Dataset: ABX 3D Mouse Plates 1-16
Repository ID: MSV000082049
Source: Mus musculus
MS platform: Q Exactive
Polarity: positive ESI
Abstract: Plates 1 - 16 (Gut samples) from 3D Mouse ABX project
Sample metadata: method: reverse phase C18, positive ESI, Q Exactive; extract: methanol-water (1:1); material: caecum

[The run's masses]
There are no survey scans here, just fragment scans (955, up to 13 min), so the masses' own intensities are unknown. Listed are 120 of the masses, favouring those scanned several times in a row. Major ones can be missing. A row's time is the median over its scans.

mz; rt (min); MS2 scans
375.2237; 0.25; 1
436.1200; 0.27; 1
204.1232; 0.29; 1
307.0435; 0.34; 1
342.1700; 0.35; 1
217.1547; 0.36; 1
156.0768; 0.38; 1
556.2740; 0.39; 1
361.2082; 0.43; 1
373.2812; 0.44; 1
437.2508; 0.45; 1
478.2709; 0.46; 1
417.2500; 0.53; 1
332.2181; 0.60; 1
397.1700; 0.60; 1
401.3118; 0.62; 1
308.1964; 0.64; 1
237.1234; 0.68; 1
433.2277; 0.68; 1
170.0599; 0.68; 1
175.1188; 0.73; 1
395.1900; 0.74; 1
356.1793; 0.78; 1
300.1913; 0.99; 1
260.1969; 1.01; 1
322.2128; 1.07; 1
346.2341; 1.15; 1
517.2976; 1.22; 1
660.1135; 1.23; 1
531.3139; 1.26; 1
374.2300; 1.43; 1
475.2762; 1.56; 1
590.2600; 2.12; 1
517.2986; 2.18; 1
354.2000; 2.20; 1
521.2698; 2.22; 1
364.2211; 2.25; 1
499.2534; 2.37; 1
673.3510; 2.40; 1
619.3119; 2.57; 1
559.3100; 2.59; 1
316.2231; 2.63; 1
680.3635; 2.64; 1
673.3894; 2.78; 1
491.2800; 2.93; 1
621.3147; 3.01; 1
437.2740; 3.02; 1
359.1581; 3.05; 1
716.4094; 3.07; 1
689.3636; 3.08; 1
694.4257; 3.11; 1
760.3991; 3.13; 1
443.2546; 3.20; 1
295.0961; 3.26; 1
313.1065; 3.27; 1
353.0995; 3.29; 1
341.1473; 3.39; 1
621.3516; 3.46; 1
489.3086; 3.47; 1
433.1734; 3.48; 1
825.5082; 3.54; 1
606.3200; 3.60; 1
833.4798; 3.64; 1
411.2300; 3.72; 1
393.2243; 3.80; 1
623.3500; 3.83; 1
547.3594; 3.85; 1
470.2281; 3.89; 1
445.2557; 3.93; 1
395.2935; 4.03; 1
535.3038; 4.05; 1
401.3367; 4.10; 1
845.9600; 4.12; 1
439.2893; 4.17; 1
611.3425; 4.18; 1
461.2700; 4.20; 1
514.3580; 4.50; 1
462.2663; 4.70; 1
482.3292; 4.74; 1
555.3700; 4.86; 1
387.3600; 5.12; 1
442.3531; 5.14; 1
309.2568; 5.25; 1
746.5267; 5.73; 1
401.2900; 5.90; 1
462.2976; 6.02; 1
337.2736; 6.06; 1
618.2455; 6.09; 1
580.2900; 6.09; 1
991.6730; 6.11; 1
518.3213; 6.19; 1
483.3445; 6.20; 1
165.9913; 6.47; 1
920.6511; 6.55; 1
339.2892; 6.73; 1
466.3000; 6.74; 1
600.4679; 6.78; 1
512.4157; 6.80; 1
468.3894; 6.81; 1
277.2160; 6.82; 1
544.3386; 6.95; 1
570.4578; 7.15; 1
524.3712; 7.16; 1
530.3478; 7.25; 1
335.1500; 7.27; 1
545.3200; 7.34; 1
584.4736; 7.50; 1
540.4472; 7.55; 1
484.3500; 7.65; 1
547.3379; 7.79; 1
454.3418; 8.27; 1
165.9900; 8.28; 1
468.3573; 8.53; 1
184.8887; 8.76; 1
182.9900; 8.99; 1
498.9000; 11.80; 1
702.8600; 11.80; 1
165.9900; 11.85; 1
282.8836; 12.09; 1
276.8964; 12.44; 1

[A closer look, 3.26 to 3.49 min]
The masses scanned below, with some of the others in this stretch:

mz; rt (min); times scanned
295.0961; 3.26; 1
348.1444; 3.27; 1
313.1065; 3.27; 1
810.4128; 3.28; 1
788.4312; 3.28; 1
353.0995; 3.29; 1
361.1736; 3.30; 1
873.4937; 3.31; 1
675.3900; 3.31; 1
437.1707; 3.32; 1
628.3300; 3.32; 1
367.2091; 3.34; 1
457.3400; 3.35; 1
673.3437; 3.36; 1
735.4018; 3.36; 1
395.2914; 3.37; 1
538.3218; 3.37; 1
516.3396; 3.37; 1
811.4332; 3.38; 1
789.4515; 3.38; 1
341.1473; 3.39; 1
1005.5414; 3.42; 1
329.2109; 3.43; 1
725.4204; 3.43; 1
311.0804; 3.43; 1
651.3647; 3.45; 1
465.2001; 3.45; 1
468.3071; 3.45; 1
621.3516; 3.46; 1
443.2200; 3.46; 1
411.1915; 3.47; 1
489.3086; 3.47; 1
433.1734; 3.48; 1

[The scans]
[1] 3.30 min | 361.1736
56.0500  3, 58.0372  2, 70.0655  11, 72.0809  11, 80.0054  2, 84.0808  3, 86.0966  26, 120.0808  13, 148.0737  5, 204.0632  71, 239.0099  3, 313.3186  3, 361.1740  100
Tentative composition C17H26N2NaO5+. Another ion of the same compound would help confirm this.
Annotated peaks:
  56.0500: C3H6N+
  70.0655: C4H8N+
  72.0809: C4H10N+
  84.0808: C5H10N+
  86.0966: C5H12N+
  120.0808: C8H10N+
  148.0737: C7H11NNaO+
  204.0632: C9H11NNaO3+
  361.1740: C17H26N2NaO5+ precursor

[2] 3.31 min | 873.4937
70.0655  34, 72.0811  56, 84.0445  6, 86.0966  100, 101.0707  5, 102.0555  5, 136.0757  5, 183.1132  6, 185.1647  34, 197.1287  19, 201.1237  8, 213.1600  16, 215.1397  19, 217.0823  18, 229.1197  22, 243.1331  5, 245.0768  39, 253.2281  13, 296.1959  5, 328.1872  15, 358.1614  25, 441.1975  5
Tentative composition C39H69N8O14+.
Annotated peaks:
  70.0655: C4H8N+
  72.0811: C4H10N+
  84.0445: C4H6NO+
  86.0966: C5H12N+
  101.0707: C4H9N2O+
  102.0555: C4H8NO2+
  136.0757: C8H10NO+
  183.1132: C9H15N2O2+
  185.1647: C10H21N2O+
  197.1287: C10H17N2O2+
  201.1237: C9H17N2O3+
  213.1600: C11H21N2O2+
  215.1397: C10H19N2O3+
  217.0823: C8H13N2O5+
  229.1197: C11H13N6+
  245.0768: C9H13N2O6+
  253.2281: C15H29N2O+

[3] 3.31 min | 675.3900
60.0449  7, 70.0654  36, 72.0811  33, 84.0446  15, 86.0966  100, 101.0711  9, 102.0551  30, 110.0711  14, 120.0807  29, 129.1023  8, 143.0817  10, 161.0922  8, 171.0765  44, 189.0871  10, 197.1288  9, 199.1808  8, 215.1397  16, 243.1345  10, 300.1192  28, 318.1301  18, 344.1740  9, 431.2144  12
Tentative composition C30H55N6O11+. This scan alone may not settle the call.
Annotated peaks:
  60.0449: C2H6NO+
  70.0654: C4H8N+
  72.0811: C4H10N+
  84.0446: C4H6NO+
  86.0966: C5H12N+
  101.0711: C4H9N2O+
  102.0551: C4H8NO2+
  110.0711: C5H8N3+
  120.0807: C8H10N+
  129.1023: C6H13N2O+
  143.0817: C6H11N2O2+
  161.0922: C6H13N2O3+
  171.0765: C7H11N2O3+
  189.0871: C7H13N2O4+
  197.1288: C10H17N2O2+
  199.1808: C11H23N2O+
  215.1397: C10H19N2O3+
  300.1192: C12H18N3O6+
  318.1301: C12H20N3O7+
  431.2144: C18H31N4O8+

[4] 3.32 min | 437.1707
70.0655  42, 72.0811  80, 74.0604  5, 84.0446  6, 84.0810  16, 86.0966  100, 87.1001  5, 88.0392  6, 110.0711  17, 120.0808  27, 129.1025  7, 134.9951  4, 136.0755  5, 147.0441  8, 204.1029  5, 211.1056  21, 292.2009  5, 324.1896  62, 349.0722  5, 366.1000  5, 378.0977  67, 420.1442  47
Tentative composition C24H25N2O6+. This scan alone may not settle the call.
Annotated peaks:
  70.0655: C4H8N+
  72.0811: C4H10N+
  74.0604: C3H8NO+
  84.0446: C4H6NO+
  84.0810: C5H10N+
  86.0966: C5H12N+
  88.0392: C3H6NO2+
  120.0808: C8H10N+
  129.1025: C6H13N2O+
  136.0755: C8H10NO+
  147.0441: C9H7O2+
  204.1029: C12H14NO2+
  349.0722: C20H13O6+ (C4H12N2 lost)
  378.0977: C21H16NO6+ (C3H9N lost)
  420.1442: C24H22NO6+ (NH3 lost)

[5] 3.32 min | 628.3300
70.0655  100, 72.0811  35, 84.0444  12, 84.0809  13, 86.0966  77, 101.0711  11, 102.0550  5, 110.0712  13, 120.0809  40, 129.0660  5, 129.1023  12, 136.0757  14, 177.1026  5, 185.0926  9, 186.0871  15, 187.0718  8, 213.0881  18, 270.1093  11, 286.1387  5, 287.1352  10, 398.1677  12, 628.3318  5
C27H46N7O10+; most likely C27H45N7O10 as [M+H]+. No structure assigned. This scan alone may not settle the call.
Annotated peaks:
  70.0655: C4H8N+
  72.0811: C4H10N+
  84.0444: C4H6NO+
  84.0809: C5H10N+
  86.0966: C5H12N+
  101.0711: C4H9N2O+
  102.0550: C4H8NO2+
  110.0712: C5H8N3+
  120.0809: C8H10N+
  129.0660: C5H9N2O2+
  129.1023: C6H13N2O+
  136.0757: C8H10NO+
  177.1026: C10H13N2O+
  185.0926: C8H13N2O3+
  186.0871: C7H12N3O3+
  187.0718: C7H11N2O4+
  287.1352: C11H19N4O5+
  398.1677: C16H24N5O7+
  628.3318: C27H46N7O10+ precursor

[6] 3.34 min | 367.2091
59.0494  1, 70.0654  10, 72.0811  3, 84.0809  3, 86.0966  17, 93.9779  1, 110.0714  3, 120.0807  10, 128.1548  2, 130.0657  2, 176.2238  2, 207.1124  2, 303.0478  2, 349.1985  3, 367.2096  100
Formula candidates: C16H27N6O4+ 0.79. If right, neutral C16H26N6O4, [M+H]+. Under C16H27N6O4+: peaks explained: 349.1985 C16H25N6O3+, 207.1124 C11H15N2O2+, 130.0657 C9H8N+, 120.0807 C8H10N+, 110.0714 C5H8N3+, 86.0966 C5H12N+, 84.0809 C5H10N+, 72.0811 C4H10N+, 70.0654 C4H8N+, 59.0494 C3H7O+. Neutral losses: H2O to 349.1985.

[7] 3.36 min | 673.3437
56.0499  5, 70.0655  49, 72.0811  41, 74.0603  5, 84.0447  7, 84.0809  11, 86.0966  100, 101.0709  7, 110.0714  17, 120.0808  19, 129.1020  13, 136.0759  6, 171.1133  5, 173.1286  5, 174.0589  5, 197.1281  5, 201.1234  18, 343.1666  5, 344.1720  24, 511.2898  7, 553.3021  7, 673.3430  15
Tentative composition C32H50N4NaO10+. This scan alone may not settle the call.
Annotated peaks:
  56.0499: C3H6N+
  70.0655: C4H8N+
  72.0811: C4H10N+
  74.0603: C3H8NO+
  84.0447: C4H6NO+
  84.0809: C5H10N+
  86.0966: C5H12N+
  101.0709: C4H9N2O+
  110.0714: C5H8N3+
  120.0808: C8H10N+
  129.1020: C6H13N2O+
  136.0759: C8H10NO+
  171.1133: C8H15N2O2+
  173.1286: C8H17N2O2+
  197.1281: C10H17N2O2+
  201.1234: C9H17N2O3+
  344.1720: C16H26NO7+
  511.2898: C26H40N4NaO5+
  673.3430: C32H50N4NaO10+ precursor

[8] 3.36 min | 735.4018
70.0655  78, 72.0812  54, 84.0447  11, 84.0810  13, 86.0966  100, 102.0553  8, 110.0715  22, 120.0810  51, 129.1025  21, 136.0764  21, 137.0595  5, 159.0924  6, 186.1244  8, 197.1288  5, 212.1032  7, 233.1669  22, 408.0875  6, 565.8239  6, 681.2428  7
Fragments with one fitting formula: 159.0924 C10H11N2+, 136.0764 C8H10NO+, 129.1025 C6H13N2O+, 120.0810 C8H10N+, 110.0715 C5H8N3+, 102.0553 C4H8NO2+, 86.0966 C5H12N+, 84.0810 C5H10N+, 84.0447 C4H6NO+, 72.0812 C4H10N+, 70.0655 C4H8N+. Often a marker: 136.0764 (tyrosine immonium), 120.0810 (phenylalanine immonium), 110.0715 (histidine immonium); isomers are possible.

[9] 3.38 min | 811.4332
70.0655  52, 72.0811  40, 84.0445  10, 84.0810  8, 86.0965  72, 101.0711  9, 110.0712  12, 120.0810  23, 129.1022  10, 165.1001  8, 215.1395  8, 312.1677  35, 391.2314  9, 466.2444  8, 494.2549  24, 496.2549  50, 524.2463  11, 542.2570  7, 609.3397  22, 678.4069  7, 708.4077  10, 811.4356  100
C38H60N8NaO10+; most likely C38H60N8O10 as [M+Na]+. No structure assigned. Likely class: Polypeptides. Another ion of the same compound would help confirm this.
Annotated peaks:
  70.0655: C4H8N+
  72.0811: C4H10N+
  84.0445: C4H6NO+
  84.0810: C5H10N+
  86.0965: C5H12N+
  101.0711: C4H9N2O+
  110.0712: C5H8N3+
  120.0810: C8H10N+
  129.1022: C6H13N2O+
  165.1001: C7H14N2NaO+
  215.1395: C10H19N2O3+
  811.4356: C38H60N8NaO10+ precursor

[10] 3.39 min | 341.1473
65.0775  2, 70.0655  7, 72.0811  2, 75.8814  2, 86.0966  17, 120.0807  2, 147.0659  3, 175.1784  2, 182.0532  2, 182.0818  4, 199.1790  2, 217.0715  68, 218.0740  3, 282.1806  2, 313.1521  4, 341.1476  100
Tentative composition C17H22N2NaO4+. This scan alone may not settle the call.
Annotated peaks:
  70.0655: C4H8N+
  86.0966: C5H12N+
  147.0659: C6H11O4+
  182.0818: C9H12NO3+
  217.0715: C10H12NNaO3+•
  313.1521: C16H22N2NaO3+ (CO lost)
  341.1476: C17H22N2NaO4+ precursor
Ranked candidates for C17H22N2O4 [M+Na]+:
  Noopept, CCOC(=O)CNC(=O)C1CCCN1C(=O)Cc1ccccc1 (10%)
  other (90%)

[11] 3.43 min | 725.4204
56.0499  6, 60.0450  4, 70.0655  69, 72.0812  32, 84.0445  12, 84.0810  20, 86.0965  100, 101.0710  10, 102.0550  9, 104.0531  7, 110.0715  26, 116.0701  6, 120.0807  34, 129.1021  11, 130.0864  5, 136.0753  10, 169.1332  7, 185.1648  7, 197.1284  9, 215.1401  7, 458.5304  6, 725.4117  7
Fragments with one fitting formula: 129.1021 C6H13N2O+, 120.0807 C8H10N+, 116.0701 C5H10NO2+, 110.0715 C5H8N3+, 102.0550 C4H8NO2+, 101.0710 C4H9N2O+, 86.0965 C5H12N+, 84.0810 C5H10N+, 84.0445 C4H6NO+, 72.0812 C4H10N+, 70.0655 C4H8N+, 56.0499 C3H6N+. Often a marker: 120.0807 (phenylalanine immonium), 110.0715 (histidine immonium), 86.0965 (leucine or isoleucine immonium); isomers are possible.

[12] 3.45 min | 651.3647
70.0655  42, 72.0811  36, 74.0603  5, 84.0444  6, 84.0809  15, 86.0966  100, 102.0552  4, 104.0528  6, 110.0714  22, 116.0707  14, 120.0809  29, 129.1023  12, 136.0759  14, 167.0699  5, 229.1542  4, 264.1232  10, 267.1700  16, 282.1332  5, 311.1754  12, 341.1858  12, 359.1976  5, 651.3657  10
Formula candidates: C37H51N2O8+ 0.11. Fragments with one fitting formula: 136.0759 C8H10NO+, 129.1023 C6H13N2O+, 120.0809 C8H10N+, 116.0707 C5H10NO2+, 110.0714 C5H8N3+, 86.0966 C5H12N+, 84.0809 C5H10N+, 84.0444 C4H6NO+, 72.0811 C4H10N+, 70.0655 C4H8N+. Often a marker: 120.0809 (phenylalanine immonium), 110.0714 (histidine immonium), 86.0966 (leucine or isoleucine immonium); isomers are possible.

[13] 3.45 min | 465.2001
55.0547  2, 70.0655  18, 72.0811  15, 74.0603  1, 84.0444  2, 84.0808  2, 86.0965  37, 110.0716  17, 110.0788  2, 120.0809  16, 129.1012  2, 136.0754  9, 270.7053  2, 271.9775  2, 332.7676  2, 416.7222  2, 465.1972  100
Fragments with one fitting formula: 120.0809 C8H10N+, 110.0716 C5H8N3+, 86.0965 C5H12N+, 84.0808 C5H10N+, 84.0444 C4H6NO+, 72.0811 C4H10N+, 70.0655 C4H8N+. Often a marker: 120.0809 (phenylalanine immonium), 110.0716 (histidine immonium), 86.0965 (leucine or isoleucine immonium); isomers are possible.

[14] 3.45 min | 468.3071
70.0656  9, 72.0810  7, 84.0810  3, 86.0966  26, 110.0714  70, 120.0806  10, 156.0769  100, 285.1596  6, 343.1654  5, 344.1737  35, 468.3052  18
Tentative composition C24H42N3O6+. This scan alone may not settle the call.
Annotated peaks:
  70.0656: C4H8N+
  72.0810: C4H10N+
  86.0966: C5H12N+
  110.0714: C5H8N3+
  120.0806: C8H10N+
  156.0769: C6H10N3O2+
  468.3052: C24H42N3O6+ precursor

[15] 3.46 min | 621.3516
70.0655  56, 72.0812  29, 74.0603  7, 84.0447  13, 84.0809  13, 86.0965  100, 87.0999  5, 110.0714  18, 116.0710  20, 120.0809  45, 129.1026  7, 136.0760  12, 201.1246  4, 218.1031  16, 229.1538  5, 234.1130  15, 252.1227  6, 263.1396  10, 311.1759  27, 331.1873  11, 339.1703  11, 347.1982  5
Fragments with one fitting formula: 136.0760 C8H10NO+, 129.1026 C6H13N2O+, 120.0809 C8H10N+, 116.0710 C5H10NO2+, 110.0714 C5H8N3+, 86.0965 C5H12N+, 84.0809 C5H10N+, 84.0447 C4H6NO+, 74.0603 C3H8NO+, 72.0812 C4H10N+, 70.0655 C4H8N+. Often a marker: 120.0809 (phenylalanine immonium), 110.0714 (histidine immonium), 86.0965 (leucine or isoleucine immonium); isomers are possible.

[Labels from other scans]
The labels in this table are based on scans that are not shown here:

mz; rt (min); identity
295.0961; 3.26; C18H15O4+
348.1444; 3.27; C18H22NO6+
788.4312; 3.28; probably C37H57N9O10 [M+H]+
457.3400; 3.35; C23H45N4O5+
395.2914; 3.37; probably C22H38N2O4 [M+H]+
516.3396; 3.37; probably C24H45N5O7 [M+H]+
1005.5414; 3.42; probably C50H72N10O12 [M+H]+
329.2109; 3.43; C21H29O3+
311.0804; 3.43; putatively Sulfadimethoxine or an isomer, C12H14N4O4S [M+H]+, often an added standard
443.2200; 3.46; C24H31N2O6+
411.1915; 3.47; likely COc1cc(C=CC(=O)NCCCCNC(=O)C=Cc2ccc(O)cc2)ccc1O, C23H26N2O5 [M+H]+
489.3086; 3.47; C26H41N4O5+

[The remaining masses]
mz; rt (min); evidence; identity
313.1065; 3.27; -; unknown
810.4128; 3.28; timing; probably [M+Na]+ of the molecule that gives 788.4312 (C37H57N9O10)
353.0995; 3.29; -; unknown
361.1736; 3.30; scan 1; tentatively C17H26N2NaO5+
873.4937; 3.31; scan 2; tentatively C39H69N8O14+
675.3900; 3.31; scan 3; tentatively C30H55N6O11+
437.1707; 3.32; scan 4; tentatively C24H25N2O6+
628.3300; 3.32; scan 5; probably C27H45N7O10 [M+H]+
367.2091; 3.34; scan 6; unknown
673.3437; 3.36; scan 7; tentatively C32H50N4NaO10+
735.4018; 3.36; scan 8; unknown
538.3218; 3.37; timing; probably [M+Na]+ of the molecule that gives 516.3396 (C24H45N5O7)
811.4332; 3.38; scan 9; probably C38H60N8O10 [M+Na]+
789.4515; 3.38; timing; probably [M+H]+ of the molecule that gives 811.4332 (C38H60N8O10)
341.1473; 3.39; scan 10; tentatively C17H22N2NaO4+
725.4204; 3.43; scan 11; unknown
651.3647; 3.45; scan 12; unknown
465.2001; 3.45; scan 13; unknown
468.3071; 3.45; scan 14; tentatively C24H42N3O6+
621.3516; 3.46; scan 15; unknown
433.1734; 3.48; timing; probably [M+Na]+ of the molecule that gives 411.1915 (C23H26N2O5)

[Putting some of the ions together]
- At 3.28 min, 2 masses probably come from one molecule, C37H57N9O10: 788.4312 [M+H]+ and 810.4128 [M+Na]+.
- At 3.37 min, 2 masses probably come from one molecule, C24H45N5O7: 516.3396 [M+H]+ and 538.3218 [M+Na]+.
- At 3.38 min, 2 masses probably come from one molecule, C38H60N8O10: 811.4332 [M+Na]+ and 789.4515 [M+H]+.
- At 3.47 min, 2 masses probably come from one molecule, likely COc1cc(C=CC(=O)NCCCCNC(=O)C=Cc2ccc(O)cc2)ccc1O (C23H26N2O5): 411.1915 [M+H]+ and 433.1734 [M+Na]+.